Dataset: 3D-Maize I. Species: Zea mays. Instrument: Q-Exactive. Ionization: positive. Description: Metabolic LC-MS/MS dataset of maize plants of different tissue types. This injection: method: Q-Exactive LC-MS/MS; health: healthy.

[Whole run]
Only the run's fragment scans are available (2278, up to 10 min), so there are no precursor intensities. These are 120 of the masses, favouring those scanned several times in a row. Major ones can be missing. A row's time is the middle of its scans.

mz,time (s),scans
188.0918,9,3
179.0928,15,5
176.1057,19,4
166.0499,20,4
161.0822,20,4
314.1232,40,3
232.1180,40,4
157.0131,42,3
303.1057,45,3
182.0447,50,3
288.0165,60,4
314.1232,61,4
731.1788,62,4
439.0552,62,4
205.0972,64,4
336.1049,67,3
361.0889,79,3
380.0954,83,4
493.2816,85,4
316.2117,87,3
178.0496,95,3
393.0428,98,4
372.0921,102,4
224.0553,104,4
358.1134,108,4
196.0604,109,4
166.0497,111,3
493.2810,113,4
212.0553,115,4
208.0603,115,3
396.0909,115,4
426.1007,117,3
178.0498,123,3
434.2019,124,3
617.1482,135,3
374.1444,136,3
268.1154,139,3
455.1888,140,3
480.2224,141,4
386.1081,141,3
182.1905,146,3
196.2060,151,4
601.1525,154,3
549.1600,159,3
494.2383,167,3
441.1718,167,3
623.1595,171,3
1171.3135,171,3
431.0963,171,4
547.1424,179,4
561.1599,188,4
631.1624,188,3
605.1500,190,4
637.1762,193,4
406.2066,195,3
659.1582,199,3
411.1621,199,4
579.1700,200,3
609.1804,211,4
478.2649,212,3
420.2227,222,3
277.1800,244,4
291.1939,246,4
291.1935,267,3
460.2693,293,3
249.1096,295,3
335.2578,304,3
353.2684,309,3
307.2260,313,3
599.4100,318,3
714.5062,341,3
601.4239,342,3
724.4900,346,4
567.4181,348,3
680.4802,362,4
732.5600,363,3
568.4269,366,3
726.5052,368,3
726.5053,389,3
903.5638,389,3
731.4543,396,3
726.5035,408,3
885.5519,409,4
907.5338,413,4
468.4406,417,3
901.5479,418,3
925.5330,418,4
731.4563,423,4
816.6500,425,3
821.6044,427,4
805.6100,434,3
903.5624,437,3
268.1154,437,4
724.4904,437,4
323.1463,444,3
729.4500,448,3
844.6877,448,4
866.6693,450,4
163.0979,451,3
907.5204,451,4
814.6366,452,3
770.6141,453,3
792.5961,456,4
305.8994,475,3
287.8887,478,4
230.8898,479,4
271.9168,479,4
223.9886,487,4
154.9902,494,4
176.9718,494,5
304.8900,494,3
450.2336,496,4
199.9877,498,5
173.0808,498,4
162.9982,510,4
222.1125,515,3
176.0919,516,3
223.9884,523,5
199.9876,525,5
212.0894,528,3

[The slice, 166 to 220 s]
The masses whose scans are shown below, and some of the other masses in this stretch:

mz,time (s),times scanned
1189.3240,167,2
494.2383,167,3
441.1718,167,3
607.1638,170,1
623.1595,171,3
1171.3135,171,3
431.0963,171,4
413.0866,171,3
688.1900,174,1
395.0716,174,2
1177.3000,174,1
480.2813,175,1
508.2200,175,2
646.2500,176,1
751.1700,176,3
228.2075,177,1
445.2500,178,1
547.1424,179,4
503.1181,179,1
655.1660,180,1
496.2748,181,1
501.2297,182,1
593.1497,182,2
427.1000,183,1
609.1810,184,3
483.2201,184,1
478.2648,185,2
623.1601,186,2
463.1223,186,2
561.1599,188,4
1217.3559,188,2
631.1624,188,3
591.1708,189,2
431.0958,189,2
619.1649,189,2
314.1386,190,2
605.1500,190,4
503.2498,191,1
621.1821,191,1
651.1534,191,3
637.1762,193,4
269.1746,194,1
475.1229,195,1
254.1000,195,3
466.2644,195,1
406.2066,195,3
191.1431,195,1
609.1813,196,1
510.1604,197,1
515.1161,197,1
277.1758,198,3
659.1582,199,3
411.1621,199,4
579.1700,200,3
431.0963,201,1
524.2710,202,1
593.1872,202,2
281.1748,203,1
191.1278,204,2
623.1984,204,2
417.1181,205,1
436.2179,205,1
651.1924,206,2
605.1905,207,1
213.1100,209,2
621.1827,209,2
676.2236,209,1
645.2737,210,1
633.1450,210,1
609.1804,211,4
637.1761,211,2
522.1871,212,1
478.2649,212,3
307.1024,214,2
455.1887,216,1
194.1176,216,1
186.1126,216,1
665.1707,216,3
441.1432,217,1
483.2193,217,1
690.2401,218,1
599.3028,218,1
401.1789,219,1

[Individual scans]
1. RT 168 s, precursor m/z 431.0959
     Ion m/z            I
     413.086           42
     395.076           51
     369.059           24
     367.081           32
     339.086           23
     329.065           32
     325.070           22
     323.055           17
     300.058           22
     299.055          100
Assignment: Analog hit: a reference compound | O=C1c2c(O)cc(O)cc2OC(c2ccc(O)c(OC3OC(CO)C(O)C(O)C3O)c2)C1O | [M+H-H2O]+ | delta -18.0106 | -H2O. (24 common, 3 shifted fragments) That gives C21H19O10+. Treat the relationship as a lead only.
Fragment ions:
m/z 299.055 C16H11O6+
m/z 325.070 C18H13O6+
m/z 329.065 C17H13O7+
m/z 339.086 C19H15O6+ loss of C2H4O4
m/z 367.081 C20H15O7+ loss of CH2O2 + H2O
m/z 395.076 C21H15O8+ loss of 2 H2O
m/z 413.086 C21H17O9+ loss of H2O

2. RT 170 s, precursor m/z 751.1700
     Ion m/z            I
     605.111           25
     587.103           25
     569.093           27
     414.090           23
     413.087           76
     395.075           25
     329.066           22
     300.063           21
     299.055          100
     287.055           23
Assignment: Best ion formula, uncertain: C33H35O20+. This ion alone may not settle the call. Confidence 0.53.
Fragment ions:
m/z 287.055 C15H11O6+
m/z 299.055 C16H11O6+
m/z 300.063 C16H12O6+•
m/z 329.066 C17H13O7+
m/z 395.075 C21H15O8+
m/z 413.087 C21H17O9+
m/z 569.093 C27H21O14+
m/z 587.103 C27H23O15+

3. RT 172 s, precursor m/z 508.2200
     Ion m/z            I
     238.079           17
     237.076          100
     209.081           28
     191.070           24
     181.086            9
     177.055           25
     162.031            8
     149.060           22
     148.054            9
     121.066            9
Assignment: Ion C25H34NO10+, likely [M+NH4]+ of C25H30O10; structure open. Confidence 0.81.
Fragment ions:
m/z 149.060 C9H9O2+
m/z 177.055 C10H9O3+
m/z 181.086 C10H13O3+
m/z 191.070 C11H11O3+
m/z 209.081 C11H13O4+
m/z 237.076 C12H13O5+

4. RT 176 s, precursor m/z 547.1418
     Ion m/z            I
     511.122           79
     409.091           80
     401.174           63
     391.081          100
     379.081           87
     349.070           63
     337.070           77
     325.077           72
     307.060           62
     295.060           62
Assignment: Composition C26H27O13+; not identified further. Confidence 0.99.
Fragment ions:
m/z 295.060 C17H11O5+
m/z 307.060 C18H11O5+
m/z 325.077 C11H17O11+
m/z 337.070 C19H13O6+
m/z 349.070 C20H13O6+
m/z 379.081 C21H15O7+
m/z 409.091 C22H17O8+
m/z 511.122 C26H23O11+ loss of 2 H2O

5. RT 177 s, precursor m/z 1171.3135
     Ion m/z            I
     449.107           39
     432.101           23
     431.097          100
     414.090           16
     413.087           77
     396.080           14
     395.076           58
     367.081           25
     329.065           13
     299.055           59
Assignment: Best ion formula, uncertain: C54H59O29+. This ion alone may not settle the call. Confidence 0.82.
Fragment ions:
m/z 299.055 C16H11O6+
m/z 329.065 C17H13O7+
m/z 367.081 C20H15O7+
m/z 395.076 C21H15O8+
m/z 413.087 C21H17O9+
m/z 431.097 C21H19O10+
m/z 449.107 C21H21O11+

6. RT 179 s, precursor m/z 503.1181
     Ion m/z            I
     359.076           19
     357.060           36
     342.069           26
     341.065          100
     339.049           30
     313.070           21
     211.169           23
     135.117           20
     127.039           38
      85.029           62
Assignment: Best ion formula, uncertain: C24H23O12+. Confidence 0.62.
Fragment ions:
m/z 85.029 C4H5O2+
m/z 127.039 C6H7O3+
m/z 135.117 C10H15+
m/z 313.070 C17H13O6+
m/z 339.049 C18H11O7+
m/z 341.065 C18H13O7+
m/z 357.060 C18H13O8+
m/z 359.076 C18H15O8+

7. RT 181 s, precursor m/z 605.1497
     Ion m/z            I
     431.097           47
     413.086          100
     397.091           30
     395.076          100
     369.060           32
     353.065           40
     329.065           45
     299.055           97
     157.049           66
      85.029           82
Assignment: Ion C28H29O15+, likely [M+H]+ of C28H28O15; structure open. Confidence 0.79. Likely class: Flavonoids.
Fragment ions:
m/z 85.029 C4H5O2+
m/z 157.049 C7H9O4+
m/z 299.055 C16H11O6+
m/z 329.065 C17H13O7+
m/z 353.065 C19H13O7+
m/z 369.060 C19H13O8+
m/z 395.076 C21H15O8+
m/z 397.091 C21H17O8+
m/z 413.086 C21H17O9+
m/z 431.097 C21H19O10+

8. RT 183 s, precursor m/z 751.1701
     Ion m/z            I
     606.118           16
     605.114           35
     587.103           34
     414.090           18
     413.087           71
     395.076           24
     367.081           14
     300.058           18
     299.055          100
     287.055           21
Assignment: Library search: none. Formula: undetermined. Losses from the precursor: C6H10O4 to 605.114.

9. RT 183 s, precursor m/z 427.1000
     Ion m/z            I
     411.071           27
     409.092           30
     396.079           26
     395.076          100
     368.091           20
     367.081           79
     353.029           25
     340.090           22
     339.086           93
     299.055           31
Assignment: Composition C22H19O9+; not identified further. Possibly formed in the source. Confidence 0.93.
Fragment ions:
m/z 299.055 C16H11O6+
m/z 339.086 C19H15O6+ loss of C3H4O3
m/z 367.081 C20H15O7+ loss of C2H4O2
m/z 395.076 C21H15O8+ loss of CH4O
m/z 409.092 C22H17O8+ loss of H2O
m/z 411.071 C21H15O9+ loss of CH4

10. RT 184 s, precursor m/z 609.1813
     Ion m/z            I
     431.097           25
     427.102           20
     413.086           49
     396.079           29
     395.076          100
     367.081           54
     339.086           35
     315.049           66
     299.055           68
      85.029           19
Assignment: Composition C28H33O15+; not identified further. Confidence 0.99.
Fragment ions:
m/z 85.029 C4H5O2+
m/z 299.055 C16H11O6+
m/z 315.049 C16H11O7+
m/z 339.086 C19H15O6+
m/z 367.081 C20H15O7+
m/z 413.086 C21H17O9+
m/z 427.102 C22H19O9+
m/z 431.097 C21H19O10+

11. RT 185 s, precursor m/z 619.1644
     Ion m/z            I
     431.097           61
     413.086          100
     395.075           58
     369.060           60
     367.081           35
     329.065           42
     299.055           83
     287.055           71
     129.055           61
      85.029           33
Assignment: Ion C29H31O15+, likely [M+H]+ of C29H30O15; structure open. Confidence 0.96.
Fragment ions:
m/z 85.029 C4H5O2+
m/z 129.055 C6H9O3+
m/z 287.055 C15H11O6+
m/z 299.055 C16H11O6+
m/z 329.065 C17H13O7+
m/z 367.081 C20H15O7+
m/z 369.060 C19H13O8+
m/z 395.075 C21H15O8+
m/z 413.086 C21H17O9+
m/z 431.097 C21H19O10+
Candidates for C29H30O15 [M+H]+, with the chance of each:
CC(=O)OC1C(O)C(C)OC(OC2C(=O)C(O)C(C)OC2c2c(O)cc3oc(-c4ccc(O)c(O)c4)cc(=O)c3c2O)C1O (in silico) 0.12
CC(=O)OC1C(C)OC(OC2C(=O)C(O)C(C)OC2c2c(O)cc3oc(-c4ccc(O)c(O)c4)cc(=O)c3c2O)C(O)C1O (in silico) 0.03
not listed 0.85

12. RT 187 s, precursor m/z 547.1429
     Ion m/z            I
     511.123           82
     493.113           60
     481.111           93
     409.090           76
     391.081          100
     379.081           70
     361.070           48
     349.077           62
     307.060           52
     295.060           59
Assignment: Composition C26H27O13+; not identified further. Confidence 1.00.
Fragment ions:
m/z 295.060 C17H11O5+
m/z 307.060 C18H11O5+
m/z 349.077 C13H17O11+
m/z 379.081 C21H15O7+
m/z 409.090 C22H17O8+
m/z 481.111 C25H21O10+
m/z 493.113 C26H21O10+ loss of 3 H2O
m/z 511.123 C26H23O11+ loss of 2 H2O

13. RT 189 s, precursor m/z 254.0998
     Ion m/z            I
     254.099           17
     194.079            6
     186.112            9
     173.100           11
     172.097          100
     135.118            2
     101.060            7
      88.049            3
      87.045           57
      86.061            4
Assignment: [M+Na]+ of C10H17NO5; best candidate, uncertain: 2-[acetyl(2-acetyloxyethyl)amino]ethyl acetate, CC(=O)OCCN(CCOC(C)=O)C(C)=O. Confidence 0.65.
Fragment ions:
m/z 87.045 C4H7O2+
m/z 101.060 C5H9O2+
m/z 172.097 C8H14NO3+ loss of C2H3NaO2
m/z 186.112 C9H16NO3+ loss of CHNaO2
m/z 194.079 C8H13NNaO3+ loss of C2H4O2
m/z 254.099 C10H17NNaO5+ (precursor)
Candidates for C10H17NO5 [M+Na]+, with the chance of each:
2-[acetyl(2-acetyloxyethyl)amino]ethyl acetate, CC(=O)OCCN(CCOC(C)=O)C(C)=O 0.65
not listed 0.35

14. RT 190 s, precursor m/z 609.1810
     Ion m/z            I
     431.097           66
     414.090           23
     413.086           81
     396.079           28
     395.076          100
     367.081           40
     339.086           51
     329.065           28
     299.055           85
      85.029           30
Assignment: Ion C28H33O15+, likely [M+H]+ of C28H32O15; structure open. Confidence 0.99.
Fragment ions:
m/z 85.029 C4H5O2+
m/z 299.055 C16H11O6+
m/z 329.065 C17H13O7+
m/z 339.086 C19H15O6+
m/z 367.081 C20H15O7+
m/z 413.086 C21H17O9+
m/z 431.097 C21H19O10+

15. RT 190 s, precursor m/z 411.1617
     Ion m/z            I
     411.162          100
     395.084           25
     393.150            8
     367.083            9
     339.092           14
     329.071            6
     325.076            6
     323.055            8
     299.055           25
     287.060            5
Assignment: Composition C18H28NaO9+; not identified further. This ion alone may not settle the call.

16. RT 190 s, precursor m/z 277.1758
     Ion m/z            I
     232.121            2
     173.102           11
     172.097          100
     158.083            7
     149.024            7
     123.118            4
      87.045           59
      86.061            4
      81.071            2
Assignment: Best ion formula, uncertain: C12H25N2O5+. Confidence 0.90.
Fragment ions:
m/z 87.045 C4H7O2+
m/z 149.024 C8H5O3+
m/z 172.097 C8H14NO3+

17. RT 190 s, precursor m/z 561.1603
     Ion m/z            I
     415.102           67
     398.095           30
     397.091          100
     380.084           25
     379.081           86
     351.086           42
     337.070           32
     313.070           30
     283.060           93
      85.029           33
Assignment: [M+H]+ of C27H28O13; probably cassiaoccidentalin A, CC1OC(c2c(O)cc3oc(-c4ccc(O)cc4)cc(=O)c3c2O)C(OC2OC(C)C(O)C(O)C2O)C(=O)C1O or a near isomer. Confidence 0.72. Likely class: Flavonoids.
Fragment ions:
m/z 85.029 C4H5O2+
m/z 283.060 C16H11O5+
m/z 313.070 C17H13O6+
m/z 337.070 C19H13O6+
m/z 351.086 C20H15O6+
m/z 379.081 C21H15O7+
m/z 397.091 C21H17O8+
m/z 415.102 C21H19O9+

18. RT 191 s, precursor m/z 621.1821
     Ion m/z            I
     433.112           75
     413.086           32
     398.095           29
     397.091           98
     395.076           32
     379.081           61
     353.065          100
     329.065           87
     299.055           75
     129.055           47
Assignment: [M+H]+ of C29H32O15; a weak lead is CC(=O)OC1C(OC2C(c3c(O)cc4oc(-c5ccc(O)cc5)cc(=O)c4c3O)OC(CO)C(O)C2O)OC(C)C(O)C1O or something close to it. Confidence 0.51.
Fragment ions:
m/z 129.055 C6H9O3+
m/z 299.055 C16H11O6+
m/z 329.065 C17H13O7+
m/z 353.065 C19H13O7+
m/z 379.081 C21H15O7+
m/z 395.076 C21H15O8+
m/z 397.091 C21H17O8+
m/z 413.086 C21H17O9+
m/z 433.112 C21H21O10+

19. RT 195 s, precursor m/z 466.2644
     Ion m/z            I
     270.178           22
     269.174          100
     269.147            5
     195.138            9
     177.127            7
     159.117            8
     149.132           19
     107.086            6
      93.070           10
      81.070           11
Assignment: Ion C21H40NO10+, likely [M+NH4]+ of C21H36O10; structure open. Confidence 0.97.
Fragment ions:
m/z 81.070 C6H9+
m/z 93.070 C7H9+
m/z 107.086 C8H11+
m/z 149.132 C11H17+
m/z 159.117 C12H15+
m/z 177.127 C12H17O+
m/z 195.138 C12H19O2+
m/z 269.174 C15H25O4+

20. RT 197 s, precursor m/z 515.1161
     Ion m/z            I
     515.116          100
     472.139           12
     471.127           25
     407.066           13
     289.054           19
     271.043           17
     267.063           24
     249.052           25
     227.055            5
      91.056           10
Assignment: Ion C23H24NaO12+, likely [M+Na]+ of C23H24O12; structure open. Confidence 0.95.
Fragment ions:
m/z 227.055 C10H11O6+
m/z 249.052 C14H10NaO3+
m/z 267.063 C14H12NaO4+
m/z 271.043 C9H12NaO8+
m/z 289.054 C9H14NaO9+
m/z 471.127 C22H24NaO10+ loss of CO2
m/z 515.116 C23H24NaO12+ (precursor)
Candidates for C23H24O12 [M+Na]+, with the chance of each:
O=C(O)CC(=O)OCC1OC(Oc2cccc(O)c2C(=O)OCc2ccccc2)C(O)C(O)C1O (in silico) 0.16
not listed 0.84

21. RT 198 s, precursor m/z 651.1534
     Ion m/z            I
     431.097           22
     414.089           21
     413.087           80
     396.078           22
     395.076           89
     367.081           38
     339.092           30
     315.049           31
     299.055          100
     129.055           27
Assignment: Ion C29H31O17+, likely [M+H]+ of C29H30O17; structure open. Confidence 0.97.
Fragment ions:
m/z 129.055 C6H9O3+
m/z 299.055 C16H11O6+
m/z 315.049 C16H11O7+
m/z 339.092 C12H19O11+
m/z 367.081 C20H15O7+
m/z 395.076 C21H15O8+
m/z 413.087 C21H17O9+
m/z 431.097 C21H19O10+

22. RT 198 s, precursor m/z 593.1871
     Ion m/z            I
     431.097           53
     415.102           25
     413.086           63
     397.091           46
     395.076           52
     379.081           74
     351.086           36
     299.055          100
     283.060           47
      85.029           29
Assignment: Ion C28H33O14+, likely [M+H]+ of C28H32O14; structure open. Confidence 0.97.
Fragment ions:
m/z 85.029 C4H5O2+
m/z 283.060 C16H11O5+
m/z 299.055 C16H11O6+
m/z 351.086 C20H15O6+
m/z 397.091 C21H17O8+
m/z 413.086 C21H17O9+
m/z 415.102 C21H19O9+
m/z 431.097 C21H19O10+

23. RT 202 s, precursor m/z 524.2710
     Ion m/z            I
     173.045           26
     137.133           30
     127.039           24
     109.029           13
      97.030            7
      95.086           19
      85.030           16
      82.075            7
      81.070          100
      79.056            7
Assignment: Ion C23H42NO12+, likely [M+NH4]+ of C23H38O12; structure open. Confidence 0.97.
Fragment ions:
m/z 81.070 C6H9+
m/z 95.086 C7H11+
m/z 109.029 C6H5O2+
m/z 127.039 C6H7O3+
m/z 137.133 C10H17+
m/z 173.045 C7H9O5+

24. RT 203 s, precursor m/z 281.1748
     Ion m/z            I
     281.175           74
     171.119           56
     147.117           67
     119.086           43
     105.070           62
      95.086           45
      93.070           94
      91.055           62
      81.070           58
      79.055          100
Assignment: Level 3: related to the [M+H]+ ion of 3-methylidene-4-[(E)-3-methyl-4-(4-methyl-5-oxooxolan-2-yl)but-2-enyl]oxolan-2-one, C=C1C(=O)OCC1CC=C(C)CC1CC(C)C(=O)O1, with +CH4 (+16.0313 Da). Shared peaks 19, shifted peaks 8. That gives C16H24O4 ([M+H]+). The formula is firmer than the structure.
Fragment ions:
m/z 79.055 C6H7+
m/z 81.070 C6H9+
m/z 91.055 C7H7+
m/z 93.070 C7H9+
m/z 95.086 C7H11+
m/z 105.070 C8H9+
m/z 119.086 C9H11+
m/z 147.117 C11H15+
m/z 281.175 C16H25O4+ (precursor)

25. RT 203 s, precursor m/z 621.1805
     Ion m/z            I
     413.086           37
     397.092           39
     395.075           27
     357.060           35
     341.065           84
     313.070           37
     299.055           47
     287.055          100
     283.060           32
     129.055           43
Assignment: Ion C29H33O15+, likely [M+H]+ of C29H32O15; structure open. Confidence 0.96.
Fragment ions:
m/z 129.055 C6H9O3+
m/z 283.060 C16H11O5+
m/z 287.055 C15H11O6+
m/z 299.055 C16H11O6+
m/z 313.070 C17H13O6+
m/z 341.065 C18H13O7+
m/z 357.060 C18H13O8+
m/z 395.075 C21H15O8+
m/z 397.092 C21H17O8+
m/z 413.086 C21H17O9+

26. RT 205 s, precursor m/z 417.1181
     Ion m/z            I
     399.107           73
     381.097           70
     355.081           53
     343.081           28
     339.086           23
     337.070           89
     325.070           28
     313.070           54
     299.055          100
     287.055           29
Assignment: [M+H]+ of C21H20O9; a weak lead is CC1OC(c2c(O)cc(O)c3c(=O)cc(-c4ccc(O)c(O)c4)oc23)CC(O)C1O or something close to it. Confidence 0.51. Likely class: Flavonoids.
Fragment ions:
m/z 287.055 C15H11O6+
m/z 299.055 C16H11O6+
m/z 313.070 C17H13O6+
m/z 325.070 C18H13O6+ loss of C3H8O3
m/z 337.070 C19H13O6+
m/z 339.086 C19H15O6+ loss of C2H6O3
m/z 343.081 C18H15O7+ loss of C3H6O2
m/z 355.081 C19H15O7+ loss of C2H6O2
m/z 381.097 C21H17O7+ loss of 2 H2O
m/z 399.107 C21H19O8+ loss of H2O
Candidates for C21H20O9 [M+H]+, with the chance of each:
CC1OC(c2c(O)cc(O)c3c(=O)cc(-c4ccc(O)c(O)c4)oc23)CC(O)C1O 0.13
CC1OC(c2c(O)cc3oc(-c4ccc(O)c(O)c4)cc(=O)c3c2O)CC(O)C1O 0.04
not listed 0.83

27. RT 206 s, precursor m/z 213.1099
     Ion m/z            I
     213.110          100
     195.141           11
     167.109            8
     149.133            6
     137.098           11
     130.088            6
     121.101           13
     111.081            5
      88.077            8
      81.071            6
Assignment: Composition C9H18NaO4+; not identified further. This ion alone may not settle the call.

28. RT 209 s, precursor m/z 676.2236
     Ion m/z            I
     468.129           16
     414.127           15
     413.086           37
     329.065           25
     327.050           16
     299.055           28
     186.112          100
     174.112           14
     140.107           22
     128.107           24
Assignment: Best ion formula, uncertain: C32H38NO15+. Confidence 0.56.
Fragment ions:
m/z 128.107 C7H14NO+
m/z 140.107 C8H14NO+
m/z 174.112 C8H16NO3+
m/z 186.112 C9H16NO3+
m/z 299.055 C16H11O6+
m/z 327.050 C17H11O7+
m/z 329.065 C17H13O7+
m/z 413.086 C21H17O9+
m/z 468.129 C24H22NO9+

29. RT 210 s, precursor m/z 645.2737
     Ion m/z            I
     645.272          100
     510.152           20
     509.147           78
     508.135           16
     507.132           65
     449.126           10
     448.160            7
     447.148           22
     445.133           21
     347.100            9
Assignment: Level 3: related to the [M+Na]+ ion of a known compound, C=CC(C)(CCC=C(C)C(=O)OC)OC1OC(COC(=O)CC(C)(O)CC(=O)O)C(OC2OC(CO)C(O)C(O)C2O)C(O)C1O, with -CO2 (-43.9898 Da). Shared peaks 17, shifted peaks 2. Formula C28H46O15, [M+Na]+. Probably a carboxyl group missing; the site is not known. The scaffold is a hypothesis.
Fragment ions:
m/z 449.126 C16H26NaO13+
m/z 509.147 C18H30NaO15+
m/z 645.272 C28H46NaO15+ (precursor)

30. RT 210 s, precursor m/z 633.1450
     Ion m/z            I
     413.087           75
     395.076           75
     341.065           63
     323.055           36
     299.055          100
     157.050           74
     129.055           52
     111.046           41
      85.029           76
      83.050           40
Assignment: Ion C29H29O16+, likely [M+H]+ of C29H28O16; structure open. Confidence 0.87.
Fragment ions:
m/z 83.050 C5H7O+
m/z 85.029 C4H5O2+
m/z 129.055 C6H9O3+
m/z 157.050 C7H9O4+
m/z 299.055 C16H11O6+
m/z 323.055 C18H11O6+
m/z 341.065 C18H13O7+
m/z 395.076 C21H15O8+
m/z 413.087 C21H17O9+

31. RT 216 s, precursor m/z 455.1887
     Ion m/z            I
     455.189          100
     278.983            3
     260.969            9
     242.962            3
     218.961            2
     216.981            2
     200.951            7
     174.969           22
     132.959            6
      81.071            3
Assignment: Best ion formula, uncertain: C20H32NaO10+. This ion alone may not settle the call.

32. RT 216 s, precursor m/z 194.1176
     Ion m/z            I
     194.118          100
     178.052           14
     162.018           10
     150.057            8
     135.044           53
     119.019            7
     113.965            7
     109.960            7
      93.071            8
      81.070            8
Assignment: Composition C11H16NO2+; not identified further.

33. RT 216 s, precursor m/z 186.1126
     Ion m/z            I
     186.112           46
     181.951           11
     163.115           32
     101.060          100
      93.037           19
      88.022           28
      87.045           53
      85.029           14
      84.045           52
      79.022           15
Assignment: Best ion formula, uncertain: C9H16NO3+. Confidence 0.78.
Fragment ions:
m/z 84.045 C4H6NO+
m/z 85.029 C4H5O2+
m/z 87.045 C4H7O2+ loss of C5H9NO
m/z 101.060 C5H9O2+ loss of C4H7NO
m/z 186.112 C9H16NO3+ (precursor)

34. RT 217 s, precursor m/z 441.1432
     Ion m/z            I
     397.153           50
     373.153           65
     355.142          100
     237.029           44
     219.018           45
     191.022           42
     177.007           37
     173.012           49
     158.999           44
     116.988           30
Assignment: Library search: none. Formula: undetermined. Losses from the precursor: CO2 to 397.153, C3H2O3 to 355.142.

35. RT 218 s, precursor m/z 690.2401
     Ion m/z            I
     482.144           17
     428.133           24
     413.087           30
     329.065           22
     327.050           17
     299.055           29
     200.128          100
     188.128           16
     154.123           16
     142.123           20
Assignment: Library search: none. Formula: undetermined.

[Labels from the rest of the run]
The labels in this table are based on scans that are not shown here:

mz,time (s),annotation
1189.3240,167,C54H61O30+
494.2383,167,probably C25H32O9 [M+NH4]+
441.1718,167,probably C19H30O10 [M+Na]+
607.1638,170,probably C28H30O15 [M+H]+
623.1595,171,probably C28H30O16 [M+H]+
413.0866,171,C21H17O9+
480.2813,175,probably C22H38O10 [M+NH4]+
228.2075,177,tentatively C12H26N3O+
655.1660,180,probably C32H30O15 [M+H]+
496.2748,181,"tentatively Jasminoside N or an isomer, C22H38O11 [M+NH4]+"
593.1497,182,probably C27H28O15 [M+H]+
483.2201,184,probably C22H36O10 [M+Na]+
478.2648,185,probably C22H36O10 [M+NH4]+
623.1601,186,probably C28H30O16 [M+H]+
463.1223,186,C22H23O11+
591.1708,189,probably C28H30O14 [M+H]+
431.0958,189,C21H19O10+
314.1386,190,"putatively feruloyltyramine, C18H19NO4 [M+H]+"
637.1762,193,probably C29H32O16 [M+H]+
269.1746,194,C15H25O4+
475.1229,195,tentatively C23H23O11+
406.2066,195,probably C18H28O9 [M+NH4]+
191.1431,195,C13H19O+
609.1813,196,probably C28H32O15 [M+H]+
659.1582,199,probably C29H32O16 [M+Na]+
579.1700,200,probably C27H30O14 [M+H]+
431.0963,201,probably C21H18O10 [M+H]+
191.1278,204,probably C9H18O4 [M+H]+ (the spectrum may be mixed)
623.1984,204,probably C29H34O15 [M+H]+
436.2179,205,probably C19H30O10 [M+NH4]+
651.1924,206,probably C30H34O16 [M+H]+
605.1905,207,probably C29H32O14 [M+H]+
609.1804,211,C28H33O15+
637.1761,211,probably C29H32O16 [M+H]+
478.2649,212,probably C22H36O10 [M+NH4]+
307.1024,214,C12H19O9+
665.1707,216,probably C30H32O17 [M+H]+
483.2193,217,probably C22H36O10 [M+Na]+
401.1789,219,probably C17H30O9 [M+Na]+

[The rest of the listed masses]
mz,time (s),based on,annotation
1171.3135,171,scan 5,tentatively C54H59O29+
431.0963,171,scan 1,C21H19O10+
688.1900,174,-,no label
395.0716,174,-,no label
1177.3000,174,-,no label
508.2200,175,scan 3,probably C25H30O10 [M+NH4]+
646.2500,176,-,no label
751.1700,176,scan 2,tentatively C33H35O20+
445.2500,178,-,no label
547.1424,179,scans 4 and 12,C26H27O13+
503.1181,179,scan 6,tentatively C24H23O12+
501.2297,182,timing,probably [M+Na]+ of the molecule that gives 496.2748 (tentatively Jasminoside N or an isomer)
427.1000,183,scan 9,probably C22H19O9+
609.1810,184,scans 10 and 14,probably C28H32O15 [M+H]+
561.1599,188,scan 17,"likely cassiaoccidentalin A or an isomer, C27H28O13 [M+H]+"
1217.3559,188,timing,probably [2M+H]+ of the molecule that gives 609.1810 (C28H32O15)
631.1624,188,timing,probably [M+Na]+ of the molecule that gives 609.1810 (C28H32O15)
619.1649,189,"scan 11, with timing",probably [M+H-H2O]+ of the molecule that gives 637.1762 (C29H32O16)
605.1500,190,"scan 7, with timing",probably [M+H-H2O]+ of the molecule that gives 623.1601 (C28H30O16)
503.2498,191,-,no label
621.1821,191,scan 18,"tentatively CC(=O)OC1C(OC2C(c3c(O)cc4oc(-c5ccc(O)cc5)cc(=O)c4c3O)OC(CO)C(O)C2O)OC(C)C(O)C1O or an isomer, C29H32O15 [M+H]+"
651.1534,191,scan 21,probably C29H30O17 [M+H]+
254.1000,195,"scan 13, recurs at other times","tentatively 2-[acetyl(2-acetyloxyethyl)amino]ethyl acetate, C10H17NO5 [M+Na]+, usually a lab contaminant (perhaps background, or a peak's tail)"
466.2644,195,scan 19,probably C21H36O10 [M+NH4]+
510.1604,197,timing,probably [M+NH4]+ of the molecule that gives 515.1161 (C23H24O12)
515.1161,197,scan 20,probably C23H24O12 [M+Na]+
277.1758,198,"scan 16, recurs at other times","tentatively C12H25N2O5+ (perhaps background, or a peak's tail)"
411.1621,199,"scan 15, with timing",probably [M+Na]+ of the molecule that gives 406.2066 (C18H28O9)
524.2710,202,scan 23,probably C23H38O12 [M+NH4]+
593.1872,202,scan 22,probably C28H32O14 [M+H]+
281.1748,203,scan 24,probably C16H24O4 [M+H]+
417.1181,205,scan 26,"tentatively CC1OC(c2c(O)cc(O)c3c(=O)cc(-c4ccc(O)c(O)c4)oc23)CC(O)C1O or an isomer, C21H20O9 [M+H]+"
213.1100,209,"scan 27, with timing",probably [M+Na]+ of the molecule that gives 191.1278 (C9H18O4)
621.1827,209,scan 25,probably C29H32O15 [M+H]+
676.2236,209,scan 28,tentatively C32H38NO15+
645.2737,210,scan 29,probably C28H46O15 [M+Na]+
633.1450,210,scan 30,probably C29H28O16 [M+H]+
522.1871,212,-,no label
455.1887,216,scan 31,tentatively C20H32NaO10+
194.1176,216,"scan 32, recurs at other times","probably C11H16NO2+ (perhaps background, or a peak's tail)"
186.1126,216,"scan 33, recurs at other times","tentatively C9H16NO3+ (perhaps background, or a peak's tail)"
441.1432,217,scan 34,no label
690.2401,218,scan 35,no label
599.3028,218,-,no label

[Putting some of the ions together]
- At 181 s, 2 masses probably come from one molecule, tentatively Jasminoside N or an isomer (C22H38O11): 496.2748 [M+NH4]+ and 501.2297 [M+Na]+.
- At 184 s, 3 masses probably come from one molecule, C28H32O15: 609.1810 [M+H]+, 631.1624 [M+Na]+ and 1217.3559 [2M+H]+.
- At 186 s, 2 masses probably come from one molecule, C28H30O16: 623.1601 [M+H]+ and 605.1500 [M+H-H2O]+.
- At 193 s, 2 masses probably come from one molecule, C29H32O16: 637.1762 [M+H]+ and 619.1649 [M+H-H2O]+.
- At 195 s, 2 masses probably come from one molecule, C18H28O9: 406.2066 [M+NH4]+ and 411.1621 [M+Na]+.
- At 197 s, 2 masses probably come from one molecule, C23H24O12: 515.1161 [M+Na]+ and 510.1604 [M+NH4]+.
- At 204 s, 2 masses probably come from one molecule, C9H18O4: 191.1278 [M+H]+ and 213.1100 [M+Na]+.